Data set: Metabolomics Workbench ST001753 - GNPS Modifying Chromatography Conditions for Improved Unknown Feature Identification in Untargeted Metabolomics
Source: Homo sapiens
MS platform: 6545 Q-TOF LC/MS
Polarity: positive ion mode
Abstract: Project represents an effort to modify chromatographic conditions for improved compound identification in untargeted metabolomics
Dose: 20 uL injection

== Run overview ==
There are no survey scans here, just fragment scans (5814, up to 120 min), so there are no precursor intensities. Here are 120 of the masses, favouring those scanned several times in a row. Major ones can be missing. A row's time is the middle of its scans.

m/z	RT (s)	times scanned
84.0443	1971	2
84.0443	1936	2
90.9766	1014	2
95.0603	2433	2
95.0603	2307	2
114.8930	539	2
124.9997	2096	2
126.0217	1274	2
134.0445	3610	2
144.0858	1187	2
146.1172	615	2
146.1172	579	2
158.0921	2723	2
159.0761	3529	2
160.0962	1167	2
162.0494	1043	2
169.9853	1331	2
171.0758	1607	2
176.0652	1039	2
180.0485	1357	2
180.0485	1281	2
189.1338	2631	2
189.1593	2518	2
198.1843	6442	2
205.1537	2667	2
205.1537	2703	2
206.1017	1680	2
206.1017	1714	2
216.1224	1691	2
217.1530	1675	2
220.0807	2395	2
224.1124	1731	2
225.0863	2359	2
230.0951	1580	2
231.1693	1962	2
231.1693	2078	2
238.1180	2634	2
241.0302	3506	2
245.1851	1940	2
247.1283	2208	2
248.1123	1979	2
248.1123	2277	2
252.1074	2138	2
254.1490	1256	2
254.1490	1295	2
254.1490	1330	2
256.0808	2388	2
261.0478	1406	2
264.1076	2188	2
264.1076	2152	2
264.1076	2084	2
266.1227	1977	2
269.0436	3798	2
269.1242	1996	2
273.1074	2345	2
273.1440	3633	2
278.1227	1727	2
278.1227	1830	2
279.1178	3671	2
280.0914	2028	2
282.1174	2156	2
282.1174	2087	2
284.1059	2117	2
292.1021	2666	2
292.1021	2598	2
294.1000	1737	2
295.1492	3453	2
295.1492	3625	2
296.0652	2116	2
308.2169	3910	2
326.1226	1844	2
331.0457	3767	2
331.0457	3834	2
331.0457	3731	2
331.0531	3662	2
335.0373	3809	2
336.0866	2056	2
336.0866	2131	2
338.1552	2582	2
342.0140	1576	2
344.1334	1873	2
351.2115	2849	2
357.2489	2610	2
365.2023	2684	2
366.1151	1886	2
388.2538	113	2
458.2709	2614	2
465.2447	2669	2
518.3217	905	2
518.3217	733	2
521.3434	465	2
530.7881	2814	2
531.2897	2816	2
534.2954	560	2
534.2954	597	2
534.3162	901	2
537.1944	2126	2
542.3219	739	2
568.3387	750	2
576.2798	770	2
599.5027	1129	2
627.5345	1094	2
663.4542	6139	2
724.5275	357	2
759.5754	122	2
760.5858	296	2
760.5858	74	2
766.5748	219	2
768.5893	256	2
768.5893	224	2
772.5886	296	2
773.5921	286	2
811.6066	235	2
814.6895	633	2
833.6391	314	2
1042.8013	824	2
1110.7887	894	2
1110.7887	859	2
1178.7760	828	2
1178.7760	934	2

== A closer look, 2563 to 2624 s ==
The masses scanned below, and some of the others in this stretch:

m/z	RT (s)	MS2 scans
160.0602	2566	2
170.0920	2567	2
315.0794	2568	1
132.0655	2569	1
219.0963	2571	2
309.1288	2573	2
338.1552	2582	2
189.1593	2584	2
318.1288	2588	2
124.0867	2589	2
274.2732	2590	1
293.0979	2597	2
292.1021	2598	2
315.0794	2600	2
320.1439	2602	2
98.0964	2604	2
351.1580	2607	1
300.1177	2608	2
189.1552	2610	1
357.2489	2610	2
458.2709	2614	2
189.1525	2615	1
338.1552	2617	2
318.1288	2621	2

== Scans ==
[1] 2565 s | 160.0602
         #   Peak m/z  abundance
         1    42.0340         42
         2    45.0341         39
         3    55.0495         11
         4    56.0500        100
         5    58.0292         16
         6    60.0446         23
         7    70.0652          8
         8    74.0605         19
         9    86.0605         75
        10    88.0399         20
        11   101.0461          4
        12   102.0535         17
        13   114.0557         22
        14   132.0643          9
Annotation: Composition C6H10NO4+; not identified further. Estimated probability 0.99. Class: Carboxylic acids and derivatives. Possibly formed in the source.
Fragment ions: 114.0557 C5H8NO2+ (CH2O2 lost); 88.0399 C3H6NO2+ (C3H4O2 lost); 86.0605 C4H8NO+ (C2H2O3 lost); 74.0605 C3H8NO+ (C3H2O3 lost); 70.0652 C4H8N+ (C2H2O4 lost); 60.0446 C2H6NO+ (C4H4O3 lost); 58.0292 C2H4NO+ (C4H6O3 lost); 56.0500 C3H6N+ (C3H4O4 lost); 45.0341 C2H5O+ (C4H5NO3 lost); 42.0340 C2H4N+ (C4H6O4 lost)

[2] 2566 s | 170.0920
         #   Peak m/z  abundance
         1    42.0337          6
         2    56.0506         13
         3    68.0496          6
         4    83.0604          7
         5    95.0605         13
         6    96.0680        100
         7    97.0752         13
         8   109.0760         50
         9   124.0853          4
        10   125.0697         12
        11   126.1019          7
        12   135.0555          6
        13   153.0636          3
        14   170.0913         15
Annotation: [M+H]+ of 3-methylhistidine (C7H11N3O2); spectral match. Cn1cncc1CC(N)C(=O)O The spectrum does not separate it from 1-Methyl-L-histidine (Cn1cnc(CC(N)C(=O)O)c1).
Fragment ions: 170.0913 C7H12N3O2+ precursor; 126.1019 C6H12N3+ (CO2 lost); 109.0760 C6H9N2+ (CH3NO2 lost); 97.0752 C5H9N2+ (C2H3NO2 lost); 95.0605 C5H7N2+ (C2H5NO2 lost); 83.0604 C4H7N2+ (C3H5NO2 lost); 68.0496 C4H6N+ (C3H6N2O2 lost)

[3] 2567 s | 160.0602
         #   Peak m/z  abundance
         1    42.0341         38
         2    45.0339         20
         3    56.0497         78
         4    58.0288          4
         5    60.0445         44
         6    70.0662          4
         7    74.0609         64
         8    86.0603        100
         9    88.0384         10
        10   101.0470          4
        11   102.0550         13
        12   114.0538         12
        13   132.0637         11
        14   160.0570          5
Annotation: Composition C6H10NO4+; not identified further. Estimated probability 0.99. Class: Carboxylic acids and derivatives.
Fragment ions: 114.0538 C5H8NO2+ (CH2O2 lost); 102.0550 C4H8NO2+ (C2H2O2 lost); 88.0384 C3H6NO2+ (C3H4O2 lost); 86.0603 C4H8NO+ (C2H2O3 lost); 74.0609 C3H8NO+ (C3H2O3 lost); 60.0445 C2H6NO+ (C4H4O3 lost); 56.0497 C3H6N+ (C3H4O4 lost); 45.0339 C2H5O+ (C4H5NO3 lost); 42.0341 C2H4N+ (C4H6O4 lost)

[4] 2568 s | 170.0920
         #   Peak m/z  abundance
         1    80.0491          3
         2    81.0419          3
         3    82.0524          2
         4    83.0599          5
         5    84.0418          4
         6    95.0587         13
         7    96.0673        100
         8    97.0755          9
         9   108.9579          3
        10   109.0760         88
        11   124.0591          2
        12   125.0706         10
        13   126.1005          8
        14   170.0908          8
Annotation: C7H11N3O2, seen as [M+H]+. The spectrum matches 3-methylhistidine, C(N)(Cc1cncn1C)C(=O)O (MSI level 2). Could also be 1-Methyl-L-histidine (Cn1cnc(CC(N)C(=O)O)c1).
Fragment ions: 170.0908 C7H12N3O2+ precursor; 125.0706 C6H9N2O+ (CH3NO lost); 109.0760 C6H9N2+ (CH3NO2 lost); 97.0755 C5H9N2+ (C2H3NO2 lost); 83.0599 C4H7N2+ (C3H5NO2 lost)

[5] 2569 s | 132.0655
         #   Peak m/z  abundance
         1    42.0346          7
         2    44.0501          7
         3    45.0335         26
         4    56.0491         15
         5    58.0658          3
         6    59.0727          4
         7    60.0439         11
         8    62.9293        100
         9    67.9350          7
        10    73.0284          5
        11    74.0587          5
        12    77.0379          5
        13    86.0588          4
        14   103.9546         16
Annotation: Ion C5H10NO3+, likely [M+H]+ of C5H9NO3; structure open. Much of the strong signal is not assigned to this ion.

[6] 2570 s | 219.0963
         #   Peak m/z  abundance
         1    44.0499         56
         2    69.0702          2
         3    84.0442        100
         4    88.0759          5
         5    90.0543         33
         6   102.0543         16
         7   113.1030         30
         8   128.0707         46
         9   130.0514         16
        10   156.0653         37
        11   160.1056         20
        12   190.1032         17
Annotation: Level 3: C8H14N2O5 | [M+H]+ | Gamma-Glutamylalanine or isomer | C(CC(=O)NC(C)C(=O)O)C(N)C(=O)O.
Fragment ions: 156.0653 C7H10NO3+ (CH5NO2 lost); 128.0707 C6H10NO2+ (C2H5NO3 lost); 102.0543 C4H8NO2+ (C4H7NO3 lost); 90.0543 C3H8NO2+ (C5H7NO3 lost); 84.0442 C4H6NO+ (C4H9NO4 lost); 44.0499 C2H6N+ (C6H9NO5 lost)

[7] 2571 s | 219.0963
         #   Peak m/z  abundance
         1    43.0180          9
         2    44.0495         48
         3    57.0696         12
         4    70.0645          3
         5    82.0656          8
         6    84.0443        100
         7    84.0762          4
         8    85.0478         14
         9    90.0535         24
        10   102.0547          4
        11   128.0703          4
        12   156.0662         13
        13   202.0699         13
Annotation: C8H14N2O5, [M+H]+: Gamma-Glutamylalanine or an isomer (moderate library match). CC(NC(=O)CCC(N)C(=O)O)C(=O)O.
Fragment ions: 202.0699 C8H12NO5+ (NH3 lost); 156.0662 C7H10NO3+ (CH5NO2 lost); 128.0703 C6H10NO2+ (C2H5NO3 lost); 102.0547 C4H8NO2+ (C4H7NO3 lost); 84.0443 C4H6NO+ (C4H9NO4 lost); 82.0656 C5H8N+ (C3H7NO5 lost); 44.0495 C2H6N+ (C6H9NO5 lost)

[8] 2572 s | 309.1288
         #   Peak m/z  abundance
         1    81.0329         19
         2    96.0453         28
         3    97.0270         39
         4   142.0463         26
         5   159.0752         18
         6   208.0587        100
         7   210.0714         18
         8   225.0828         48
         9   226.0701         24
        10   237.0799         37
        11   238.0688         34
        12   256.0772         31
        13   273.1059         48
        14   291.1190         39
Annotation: Ion C11H21N2O8+, likely [M+H]+ of C11H20N2O8; structure open. Estimated probability 0.99.
Fragment ions: 291.1190 C11H19N2O7+ (H2O lost); 226.0701 C10H12NO5+; 96.0453 C5H6NO+; 81.0329 C5H5O+
Possible structures for C11H20N2O8 [M+H]+ (probability): NC(=O)CCC(NCC(=O)C(O)C(O)C(O)CO)C(=O)O, p=0.44; none of these, p=0.56

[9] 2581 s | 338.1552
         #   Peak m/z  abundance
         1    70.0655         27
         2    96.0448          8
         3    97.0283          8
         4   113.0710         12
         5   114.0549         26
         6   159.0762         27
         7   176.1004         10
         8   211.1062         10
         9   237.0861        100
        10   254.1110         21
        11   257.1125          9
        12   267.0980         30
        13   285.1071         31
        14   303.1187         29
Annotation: Ion C12H24N3O8+, likely [M+H]+ of C12H23N3O8; structure open. Estimated probability 0.97.
Fragment ions: 303.1187 C12H19N2O7+ (H2O + NH3 lost); 285.1071 C12H17N2O6+ (2 H2O + NH3 lost); 267.0980 C12H15N2O5+; 257.1125 C11H17N2O5+; 237.0861 C11H13N2O4+; 159.0762 C6H11N2O3+ (C6H13NO5 lost); 114.0549 C5H8NO2+; 113.0710 C5H9N2O+; 97.0283 C5H5O2+; 96.0448 C5H6NO+; 70.0655 C4H8N+
Possible structures for C12H23N3O8 [M+H]+ (probability): NC(=O)NCCCC(NCC(=O)C(O)C(O)C(O)CO)C(=O)O (in silico), p=0.12; NC(=O)NCCCC(NCC1(O)OC(CO)C(O)C1O)C(=O)O (in silico), p=0.03; none of these, p=0.85

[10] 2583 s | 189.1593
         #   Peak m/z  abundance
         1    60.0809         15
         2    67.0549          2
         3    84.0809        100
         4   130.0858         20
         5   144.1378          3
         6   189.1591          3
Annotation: [M+H]+ of Nepsilon,nepsilon,nepsilon-trimethyllysine (C9H20N2O2); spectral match. C[N+](C)(C)CCCCC(N)C(=O)[O-]. Compound class: Organic acids and derivatives > Carboxylic acids and derivatives.
Fragment ions: 189.1591 C9H21N2O2+ precursor; 144.1378 C8H18NO+ (CH3NO lost); 130.0858 C6H12NO2+ (C3H9N lost); 84.0809 C5H10N+ (C4H11NO2 lost); 67.0549 C5H7+; 60.0809 C3H10N+ protonated trimethylamine

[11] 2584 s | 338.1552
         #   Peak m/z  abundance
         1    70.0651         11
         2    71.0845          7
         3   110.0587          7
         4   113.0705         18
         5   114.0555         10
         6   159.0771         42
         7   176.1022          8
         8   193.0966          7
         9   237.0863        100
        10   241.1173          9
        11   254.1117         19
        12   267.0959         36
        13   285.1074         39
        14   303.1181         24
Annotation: Ion C12H24N3O8+, likely [M+H]+ of C12H23N3O8; structure open. Estimated probability 0.97.
Fragment ions: 303.1181 C12H19N2O7+ (H2O + NH3 lost); 285.1074 C12H17N2O6+ (2 H2O + NH3 lost); 267.0959 C12H15N2O5+; 241.1173 C11H17N2O4+; 237.0863 C11H13N2O4+; 193.0966 C10H13N2O2+; 176.1022 C6H14N3O3+ (C6H10O5 lost); 159.0771 C6H11N2O3+ (C6H13NO5 lost); 114.0555 C5H8NO2+; 113.0705 C5H9N2O+; 71.0845 C5H11+; 70.0651 C4H8N+
Possible structures for C12H23N3O8 [M+H]+ (probability): NC(=O)NCCCC(NCC(=O)C(O)C(O)C(O)CO)C(=O)O (in silico), p=0.12; NC(=O)NCCCC(NCC1(O)OC(CO)C(O)C1O)C(=O)O (in silico), p=0.03; none of these, p=0.85

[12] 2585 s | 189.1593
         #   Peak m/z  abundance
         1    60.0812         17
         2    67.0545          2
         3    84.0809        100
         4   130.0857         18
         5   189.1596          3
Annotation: [M+H]+ of Nepsilon,nepsilon,nepsilon-trimethyllysine (C9H20N2O2); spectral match. C[N+](C)(C)CCCCC(N)C(=O)[O-]. Belongs to Organic acids and derivatives / Carboxylic acids and derivatives.
Fragment ions: 189.1596 C9H21N2O2+ precursor; 130.0857 C6H12NO2+ (C3H9N lost); 84.0809 C5H10N+ (C4H11NO2 lost); 67.0545 C5H7+; 60.0812 C3H10N+ protonated trimethylamine

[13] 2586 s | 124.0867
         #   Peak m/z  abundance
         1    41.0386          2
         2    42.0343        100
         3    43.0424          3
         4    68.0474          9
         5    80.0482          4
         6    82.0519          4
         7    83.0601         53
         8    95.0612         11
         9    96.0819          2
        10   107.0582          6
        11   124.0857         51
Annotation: Composition C6H10N3+; not identified further. Estimated probability 1.00.
Fragment ions: 124.0857 C6H10N3+ precursor; 95.0612 C5H7N2+ (CH3N lost); 83.0601 C4H7N2+ (C2H3N lost); 42.0343 C2H4N+ (C4H6N2 lost)

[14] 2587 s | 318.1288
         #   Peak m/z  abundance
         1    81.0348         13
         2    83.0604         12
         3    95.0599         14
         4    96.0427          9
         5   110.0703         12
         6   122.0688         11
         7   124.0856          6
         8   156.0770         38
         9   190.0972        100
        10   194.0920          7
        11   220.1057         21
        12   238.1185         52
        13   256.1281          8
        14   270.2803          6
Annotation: Ion C12H20N3O7+, likely [M+H]+ of C12H19N3O7; structure open. Estimated probability 0.96. Class: Carboxylic acids and derivatives.
Fragment ions: 256.1281 C11H18N3O4+ (CH2O3 lost); 238.1185 C11H16N3O3+ (CH4O4 lost); 194.0920 C9H12N3O2+ (C3H8O5 lost); 190.0972 C10H12N3O+; 156.0770 C6H10N3O2+ (C6H10O5 lost); 110.0703 C5H8N3+; 95.0599 C5H7N2+; 83.0604 C4H7N2+
Possible structures for C12H19N3O7 [M+H]+ (probability): <small>D</small>-Fructose-<small>L</small>-histidine, O=C(O)C(Cc1cnc[nH]1)NCC(=O)C(O)C(O)C(O)CO, p=0.20; N-(1-Deoxy-1-fructosyl)histidine, O=C(O)C(Cc1c[nH]cn1)NCC1(O)OC(CO)C(O)C1O, p=0.12; O=C(O)C(Cc1cnc[nH]1)NCC1(O)OCC(O)C(O)C1O, p=0.05; none of these, p=0.63

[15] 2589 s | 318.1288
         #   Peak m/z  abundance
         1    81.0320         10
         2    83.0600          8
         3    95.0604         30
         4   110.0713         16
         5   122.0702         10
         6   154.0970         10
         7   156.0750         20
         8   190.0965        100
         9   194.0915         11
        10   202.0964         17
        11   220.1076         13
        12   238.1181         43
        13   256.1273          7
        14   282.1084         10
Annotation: Ion C12H20N3O7+, likely [M+H]+ of C12H19N3O7; structure open. Estimated probability 0.97.
Fragment ions: 282.1084 C12H16N3O5+ (2 H2O lost); 256.1273 C11H18N3O4+ (CH2O3 lost); 238.1181 C11H16N3O3+ (CH4O4 lost); 220.1076 C11H14N3O2+; 202.0964 C11H12N3O+; 194.0915 C9H12N3O2+ (C3H8O5 lost); 190.0965 C10H12N3O+; 154.0970 C7H12N3O+ (C5H8O6 lost); 122.0702 C6H8N3+ (C6H12O7 lost); 110.0713 C5H8N3+; 95.0604 C5H7N2+; 83.0600 C4H7N2+; 81.0320 C3H3N3+•
Possible structures for C12H19N3O7 [M+H]+ (probability): <small>D</small>-Fructose-<small>L</small>-histidine, O=C(O)C(Cc1cnc[nH]1)NCC(=O)C(O)C(O)C(O)CO, p=0.20; N-(1-Deoxy-1-fructosyl)histidine, O=C(O)C(Cc1c[nH]cn1)NCC1(O)OC(CO)C(O)C1O, p=0.12; O=C(O)C(Cc1cnc[nH]1)NCC1(O)OCC(O)C(O)C1O, p=0.05; none of these, p=0.63

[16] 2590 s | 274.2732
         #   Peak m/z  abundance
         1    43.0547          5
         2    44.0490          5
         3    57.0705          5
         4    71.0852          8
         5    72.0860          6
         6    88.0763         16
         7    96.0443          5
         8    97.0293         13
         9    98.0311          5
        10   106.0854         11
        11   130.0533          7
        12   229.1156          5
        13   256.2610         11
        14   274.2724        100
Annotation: Tentatively Lauryldiethanolamine, CCCCCCCCCCCCN(CCO)CCO or a related isomer (C16H35NO2, [M+H]+).

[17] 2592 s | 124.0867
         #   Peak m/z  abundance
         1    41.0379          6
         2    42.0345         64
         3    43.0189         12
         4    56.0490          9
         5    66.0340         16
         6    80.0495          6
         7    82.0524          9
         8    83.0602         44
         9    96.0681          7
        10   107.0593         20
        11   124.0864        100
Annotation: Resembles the [M+H]+ spectrum of 2,3,5-Trimethylpyrazine (Cc1cnc(C)c(C)n1, m/z 123.0917); the precursor differs by +N -CH. Ion C6H10N3+, neutral C6H9N3. The formula is firmer than the structure.
Fragment ions: 124.0864 C6H10N3+ precursor; 107.0593 C6H7N2+ (NH3 lost); 83.0602 C4H7N2+ (C2H3N lost); 80.0495 C5H6N+ (CH4N2 lost); 66.0340 C4H4N+ (C2H6N2 lost); 56.0490 C3H6N+ (C3H4N2 lost); 42.0345 C2H4N+ (C4H6N2 lost); 41.0379 C3H5+ (C3H5N3 lost)

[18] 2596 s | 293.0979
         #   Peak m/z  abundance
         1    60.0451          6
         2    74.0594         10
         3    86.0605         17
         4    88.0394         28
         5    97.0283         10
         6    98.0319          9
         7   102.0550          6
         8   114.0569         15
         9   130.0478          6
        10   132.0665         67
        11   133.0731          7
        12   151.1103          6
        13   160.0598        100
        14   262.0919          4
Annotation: Neutral formula C10H16N2O8 ([M+H]+); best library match EDTA, SMILES O=C(O)CN(CCN(CC(=O)O)CC(=O)O)CC(=O)O. Class: Organic acids and derivatives > Carboxylic acids and derivatives.
Fragment ions: 160.0598 C6H10NO4+ (C4H7NO4 lost); 132.0665 C5H10NO3+ (C5H7NO5 lost); 102.0550 C4H8NO2+ (C6H9NO6 lost); 88.0394 C3H6NO2+; 86.0605 C4H8NO+; 74.0594 C3H8NO+; 60.0451 C2H6NO+

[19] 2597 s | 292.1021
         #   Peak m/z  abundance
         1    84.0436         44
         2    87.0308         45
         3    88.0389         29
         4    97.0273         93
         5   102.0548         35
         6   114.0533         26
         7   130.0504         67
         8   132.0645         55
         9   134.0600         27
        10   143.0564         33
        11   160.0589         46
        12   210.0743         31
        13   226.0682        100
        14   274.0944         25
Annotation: Composition C11H18NO8+; not identified further. Estimated probability 1.00. Class: Carboxylic acids and derivatives.
Fragment ions: 134.0600 C8H8NO+; 132.0645 C5H10NO3+ (C6H8O5 lost); 130.0504 C5H8NO3+ (C6H10O5 lost); 102.0548 C4H8NO2+ (C7H10O6 lost); 97.0273 C5H5O2+ (C6H13NO6 lost); 88.0389 C3H6NO2+; 84.0436 C4H6NO+

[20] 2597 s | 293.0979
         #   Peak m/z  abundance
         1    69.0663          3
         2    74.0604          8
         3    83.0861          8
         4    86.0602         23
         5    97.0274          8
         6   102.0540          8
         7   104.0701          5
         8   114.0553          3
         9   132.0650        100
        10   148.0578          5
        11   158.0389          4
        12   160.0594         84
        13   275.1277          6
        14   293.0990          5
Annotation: Level 2: EDTA | C10H16N2O8 | [M+H]+ | O=C(O)CN(CCN(CC(=O)O)CC(=O)O)CC(=O)O. (Organic acids and derivatives / Carboxylic acids and derivatives).
Fragment ions: 293.0990 C10H17N2O8+ precursor; 160.0594 C6H10NO4+ (C4H7NO4 lost); 132.0650 C5H10NO3+ (C5H7NO5 lost); 114.0553 C5H8NO2+ (C5H9NO6 lost); 104.0701 C4H10NO2+ (C6H7NO6 lost); 102.0540 C4H8NO2+ (C6H9NO6 lost); 86.0602 C4H8NO+; 74.0604 C3H8NO+

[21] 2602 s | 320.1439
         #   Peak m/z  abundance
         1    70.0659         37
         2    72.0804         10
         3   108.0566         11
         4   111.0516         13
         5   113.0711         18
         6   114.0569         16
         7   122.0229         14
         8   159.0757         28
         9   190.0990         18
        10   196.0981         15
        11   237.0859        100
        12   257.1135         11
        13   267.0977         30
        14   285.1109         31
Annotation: Composition C12H22N3O7+; not identified further. Estimated probability 0.99.
Fragment ions: 267.0977 C12H15N2O5+ (2 H2O + NH3 lost); 257.1135 C11H17N2O5+ (CH5NO2 lost); 237.0859 C11H13N2O4+; 159.0757 C6H11N2O3+ (C6H11NO4 lost); 122.0229 C6H4NO2+; 113.0711 C5H9N2O+; 108.0566 C7H8O+•; 72.0804 C4H10N+; 70.0659 C4H8N+

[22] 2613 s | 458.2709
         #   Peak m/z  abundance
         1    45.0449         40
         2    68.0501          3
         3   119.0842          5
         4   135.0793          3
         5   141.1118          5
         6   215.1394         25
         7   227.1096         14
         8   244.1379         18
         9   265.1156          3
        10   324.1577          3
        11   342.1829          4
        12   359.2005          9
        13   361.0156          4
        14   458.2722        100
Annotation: Ion C19H36N7O6+, likely [M+H]+ of C19H35N7O6; structure open. Estimated probability 0.93. Class: Polypeptides.
Fragment ions: 458.2722 C19H36N7O6+ precursor; 265.1156 C8H17N4O6+ (C11H19N3 lost); 215.1394 C10H19N2O3+; 68.0501 C4H6N+
Possible structures for C19H35N7O6 [M+H]+ (probability): CC(C)C(NC(=O)C1CCCN1C(=O)C(CCCNC(=N)N)NC(=O)C(N)CO)C(=O)O (in silico), p=0.16; none of these, p=0.84

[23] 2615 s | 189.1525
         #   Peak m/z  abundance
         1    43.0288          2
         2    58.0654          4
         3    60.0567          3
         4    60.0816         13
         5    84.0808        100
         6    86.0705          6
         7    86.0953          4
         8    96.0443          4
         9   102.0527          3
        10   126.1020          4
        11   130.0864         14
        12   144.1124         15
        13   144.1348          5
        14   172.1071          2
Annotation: Formula: undetermined. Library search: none.

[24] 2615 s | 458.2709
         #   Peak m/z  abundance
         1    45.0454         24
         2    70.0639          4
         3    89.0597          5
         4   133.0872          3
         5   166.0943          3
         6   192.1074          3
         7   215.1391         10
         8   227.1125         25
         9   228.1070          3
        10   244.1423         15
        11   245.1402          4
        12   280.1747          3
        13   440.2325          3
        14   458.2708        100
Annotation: Ion C19H36N7O6+, likely [M+H]+ of C19H35N7O6; structure open. Estimated probability 0.90. Class: Polypeptides. A better scan would help confirm this.
Fragment ions: 458.2708 C19H36N7O6+ precursor; 280.1747 C12H26NO6+ (C7H10N6 lost); 245.1402 C13H17N4O+; 215.1391 C10H19N2O3+; 89.0597 C4H9O2+
Possible structures for C19H35N7O6 [M+H]+ (probability): CC(C)C(NC(=O)C1CCCN1C(=O)C(CCCNC(=N)N)NC(=O)C(N)CO)C(=O)O (in silico), p=0.15; none of these, p=0.85

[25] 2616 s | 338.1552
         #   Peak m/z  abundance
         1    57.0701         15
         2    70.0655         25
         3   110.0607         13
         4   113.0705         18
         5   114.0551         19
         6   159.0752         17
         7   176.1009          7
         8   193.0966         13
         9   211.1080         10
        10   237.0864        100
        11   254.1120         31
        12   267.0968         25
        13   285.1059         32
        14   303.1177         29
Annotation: Ion C12H24N3O8+, likely [M+H]+ of C12H23N3O8; structure open. Estimated probability 0.97.
Fragment ions: 303.1177 C12H19N2O7+ (H2O + NH3 lost); 267.0968 C12H15N2O5+; 254.1120 C11H16N3O4+; 237.0864 C11H13N2O4+; 211.1080 C10H15N2O3+; 193.0966 C10H13N2O2+; 114.0551 C5H8NO2+; 113.0705 C5H9N2O+; 110.0607 C6H8NO+; 70.0655 C4H8N+; 57.0701 C4H9+
Possible structures for C12H23N3O8 [M+H]+ (probability): NC(=O)NCCCC(NCC(=O)C(O)C(O)C(O)CO)C(=O)O (in silico), p=0.12; NC(=O)NCCCC(NCC1(O)OC(CO)C(O)C1O)C(=O)O (in silico), p=0.03; none of these, p=0.85

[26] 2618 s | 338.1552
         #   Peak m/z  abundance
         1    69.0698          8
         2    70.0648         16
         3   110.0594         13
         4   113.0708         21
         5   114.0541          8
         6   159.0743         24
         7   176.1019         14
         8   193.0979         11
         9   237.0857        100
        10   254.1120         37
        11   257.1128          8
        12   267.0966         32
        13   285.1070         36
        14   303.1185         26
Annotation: Ion C12H24N3O8+, likely [M+H]+ of C12H23N3O8; structure open. Estimated probability 0.97.
Fragment ions: 303.1185 C12H19N2O7+ (H2O + NH3 lost); 285.1070 C12H17N2O6+ (2 H2O + NH3 lost); 267.0966 C12H15N2O5+; 257.1128 C11H17N2O5+; 254.1120 C11H16N3O4+; 237.0857 C11H13N2O4+; 193.0979 C10H13N2O2+; 176.1019 C6H14N3O3+ (C6H10O5 lost); 114.0541 C5H8NO2+; 113.0708 C5H9N2O+; 110.0594 C6H8NO+; 70.0648 C4H8N+; 69.0698 C5H9+
Possible structures for C12H23N3O8 [M+H]+ (probability): NC(=O)NCCCC(NCC(=O)C(O)C(O)C(O)CO)C(=O)O (in silico), p=0.12; NC(=O)NCCCC(NCC1(O)OC(CO)C(O)C1O)C(=O)O (in silico), p=0.03; none of these, p=0.85

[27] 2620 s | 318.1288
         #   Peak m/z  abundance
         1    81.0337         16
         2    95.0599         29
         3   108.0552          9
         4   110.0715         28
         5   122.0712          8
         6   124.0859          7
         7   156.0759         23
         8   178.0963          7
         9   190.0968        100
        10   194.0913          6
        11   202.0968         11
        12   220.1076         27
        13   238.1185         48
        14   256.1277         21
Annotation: Ion C12H20N3O7+, likely [M+H]+ of C12H19N3O7; structure open. Estimated probability 0.97. Class: Carboxylic acids and derivatives.
Fragment ions: 256.1277 C11H18N3O4+ (CH2O3 lost); 238.1185 C11H16N3O3+ (CH4O4 lost); 220.1076 C11H14N3O2+; 202.0968 C11H12N3O+; 194.0913 C9H12N3O2+ (C3H8O5 lost); 190.0968 C10H12N3O+; 178.0963 C9H12N3O+ (C3H8O6 lost); 156.0759 C6H10N3O2+ (C6H10O5 lost); 124.0859 C6H10N3+ (C6H10O7 lost); 122.0712 C6H8N3+ (C6H12O7 lost); 110.0715 C5H8N3+; 108.0552 C5H6N3+; 95.0599 C5H7N2+; 81.0337 C5H5O+
Possible structures for C12H19N3O7 [M+H]+ (probability): <small>D</small>-Fructose-<small>L</small>-histidine, O=C(O)C(Cc1cnc[nH]1)NCC(=O)C(O)C(O)C(O)CO, p=0.20; N-(1-Deoxy-1-fructosyl)histidine, O=C(O)C(Cc1c[nH]cn1)NCC1(O)OC(CO)C(O)C1O, p=0.12; O=C(O)C(Cc1cnc[nH]1)NCC1(O)OCC(O)C(O)C1O, p=0.05; none of these, p=0.63

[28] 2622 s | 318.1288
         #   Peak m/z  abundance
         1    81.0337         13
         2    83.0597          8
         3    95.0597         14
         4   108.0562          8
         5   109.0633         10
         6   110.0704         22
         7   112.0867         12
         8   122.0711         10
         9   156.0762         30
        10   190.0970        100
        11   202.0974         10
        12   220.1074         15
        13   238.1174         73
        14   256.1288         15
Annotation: Ion C12H20N3O7+, likely [M+H]+ of C12H19N3O7; structure open. Estimated probability 0.97. Class: Carboxylic acids and derivatives.
Fragment ions: 256.1288 C11H18N3O4+ (CH2O3 lost); 238.1174 C11H16N3O3+ (CH4O4 lost); 220.1074 C11H14N3O2+; 202.0974 C11H12N3O+; 190.0970 C10H12N3O+; 156.0762 C6H10N3O2+ (C6H10O5 lost); 122.0711 C6H8N3+ (C6H12O7 lost); 112.0867 C5H10N3+; 110.0704 C5H8N3+; 109.0633 C5H7N3+•; 108.0562 C5H6N3+; 95.0597 C5H7N2+; 83.0597 C4H7N2+; 81.0337 C5H5O+
Possible structures for C12H19N3O7 [M+H]+ (probability): <small>D</small>-Fructose-<small>L</small>-histidine, O=C(O)C(Cc1cnc[nH]1)NCC(=O)C(O)C(O)C(O)CO, p=0.20; N-(1-Deoxy-1-fructosyl)histidine, O=C(O)C(Cc1c[nH]cn1)NCC1(O)OC(CO)C(O)C1O, p=0.12; O=C(O)C(Cc1cnc[nH]1)NCC1(O)OCC(O)C(O)C1O, p=0.05; none of these, p=0.63

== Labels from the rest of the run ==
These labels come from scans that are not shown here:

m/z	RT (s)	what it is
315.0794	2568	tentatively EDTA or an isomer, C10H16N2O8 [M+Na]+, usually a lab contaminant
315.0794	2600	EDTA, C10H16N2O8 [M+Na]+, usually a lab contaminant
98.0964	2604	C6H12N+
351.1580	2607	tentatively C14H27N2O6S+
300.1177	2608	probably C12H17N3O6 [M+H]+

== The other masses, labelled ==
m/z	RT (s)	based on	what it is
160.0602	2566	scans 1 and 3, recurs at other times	C6H10NO4+ (perhaps background, or a peak's tail)
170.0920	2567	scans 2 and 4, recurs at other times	putatively 3-methylhistidine or an isomer, C7H11N3O2 [M+H]+ (perhaps background, or a peak's tail)
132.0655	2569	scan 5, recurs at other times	probably C5H9NO3 [M+H]+ (the spectrum may be mixed) (perhaps background, or a peak's tail)
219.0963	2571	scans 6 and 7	tentatively Gamma-Glutamylalanine or an isomer, C8H14N2O5 [M+H]+
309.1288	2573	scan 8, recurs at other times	probably C11H20N2O8 [M+H]+ (perhaps background, or a peak's tail)
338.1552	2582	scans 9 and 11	probably C12H23N3O8 [M+H]+
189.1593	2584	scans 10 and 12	putatively Nepsilon,nepsilon,nepsilon-trimethyllysine, C9H20N2O2 [M+H]+
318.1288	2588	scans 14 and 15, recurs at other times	probably C12H19N3O7 [M+H]+ (perhaps background, or a peak's tail)
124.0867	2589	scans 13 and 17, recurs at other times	probably C6H9N3 [M+H]+ (perhaps background, or a peak's tail)
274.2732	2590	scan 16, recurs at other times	tentatively Lauryldiethanolamine or an isomer, C16H35NO2 [M+H]+, usually a lab contaminant (perhaps background, or a peak's tail)
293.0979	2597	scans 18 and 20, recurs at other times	putatively EDTA, C10H16N2O8 [M+H]+, usually a lab contaminant (perhaps background, or a peak's tail)
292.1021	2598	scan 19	C11H18NO8+
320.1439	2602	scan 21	C12H22N3O7+
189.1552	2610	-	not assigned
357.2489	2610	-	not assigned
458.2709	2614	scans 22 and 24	probably C19H35N7O6 [M+H]+
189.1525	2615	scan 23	not assigned
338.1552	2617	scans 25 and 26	probably C12H23N3O8 [M+H]+
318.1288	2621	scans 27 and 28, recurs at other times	probably C12H19N3O7 [M+H]+ (perhaps background, or a peak's tail)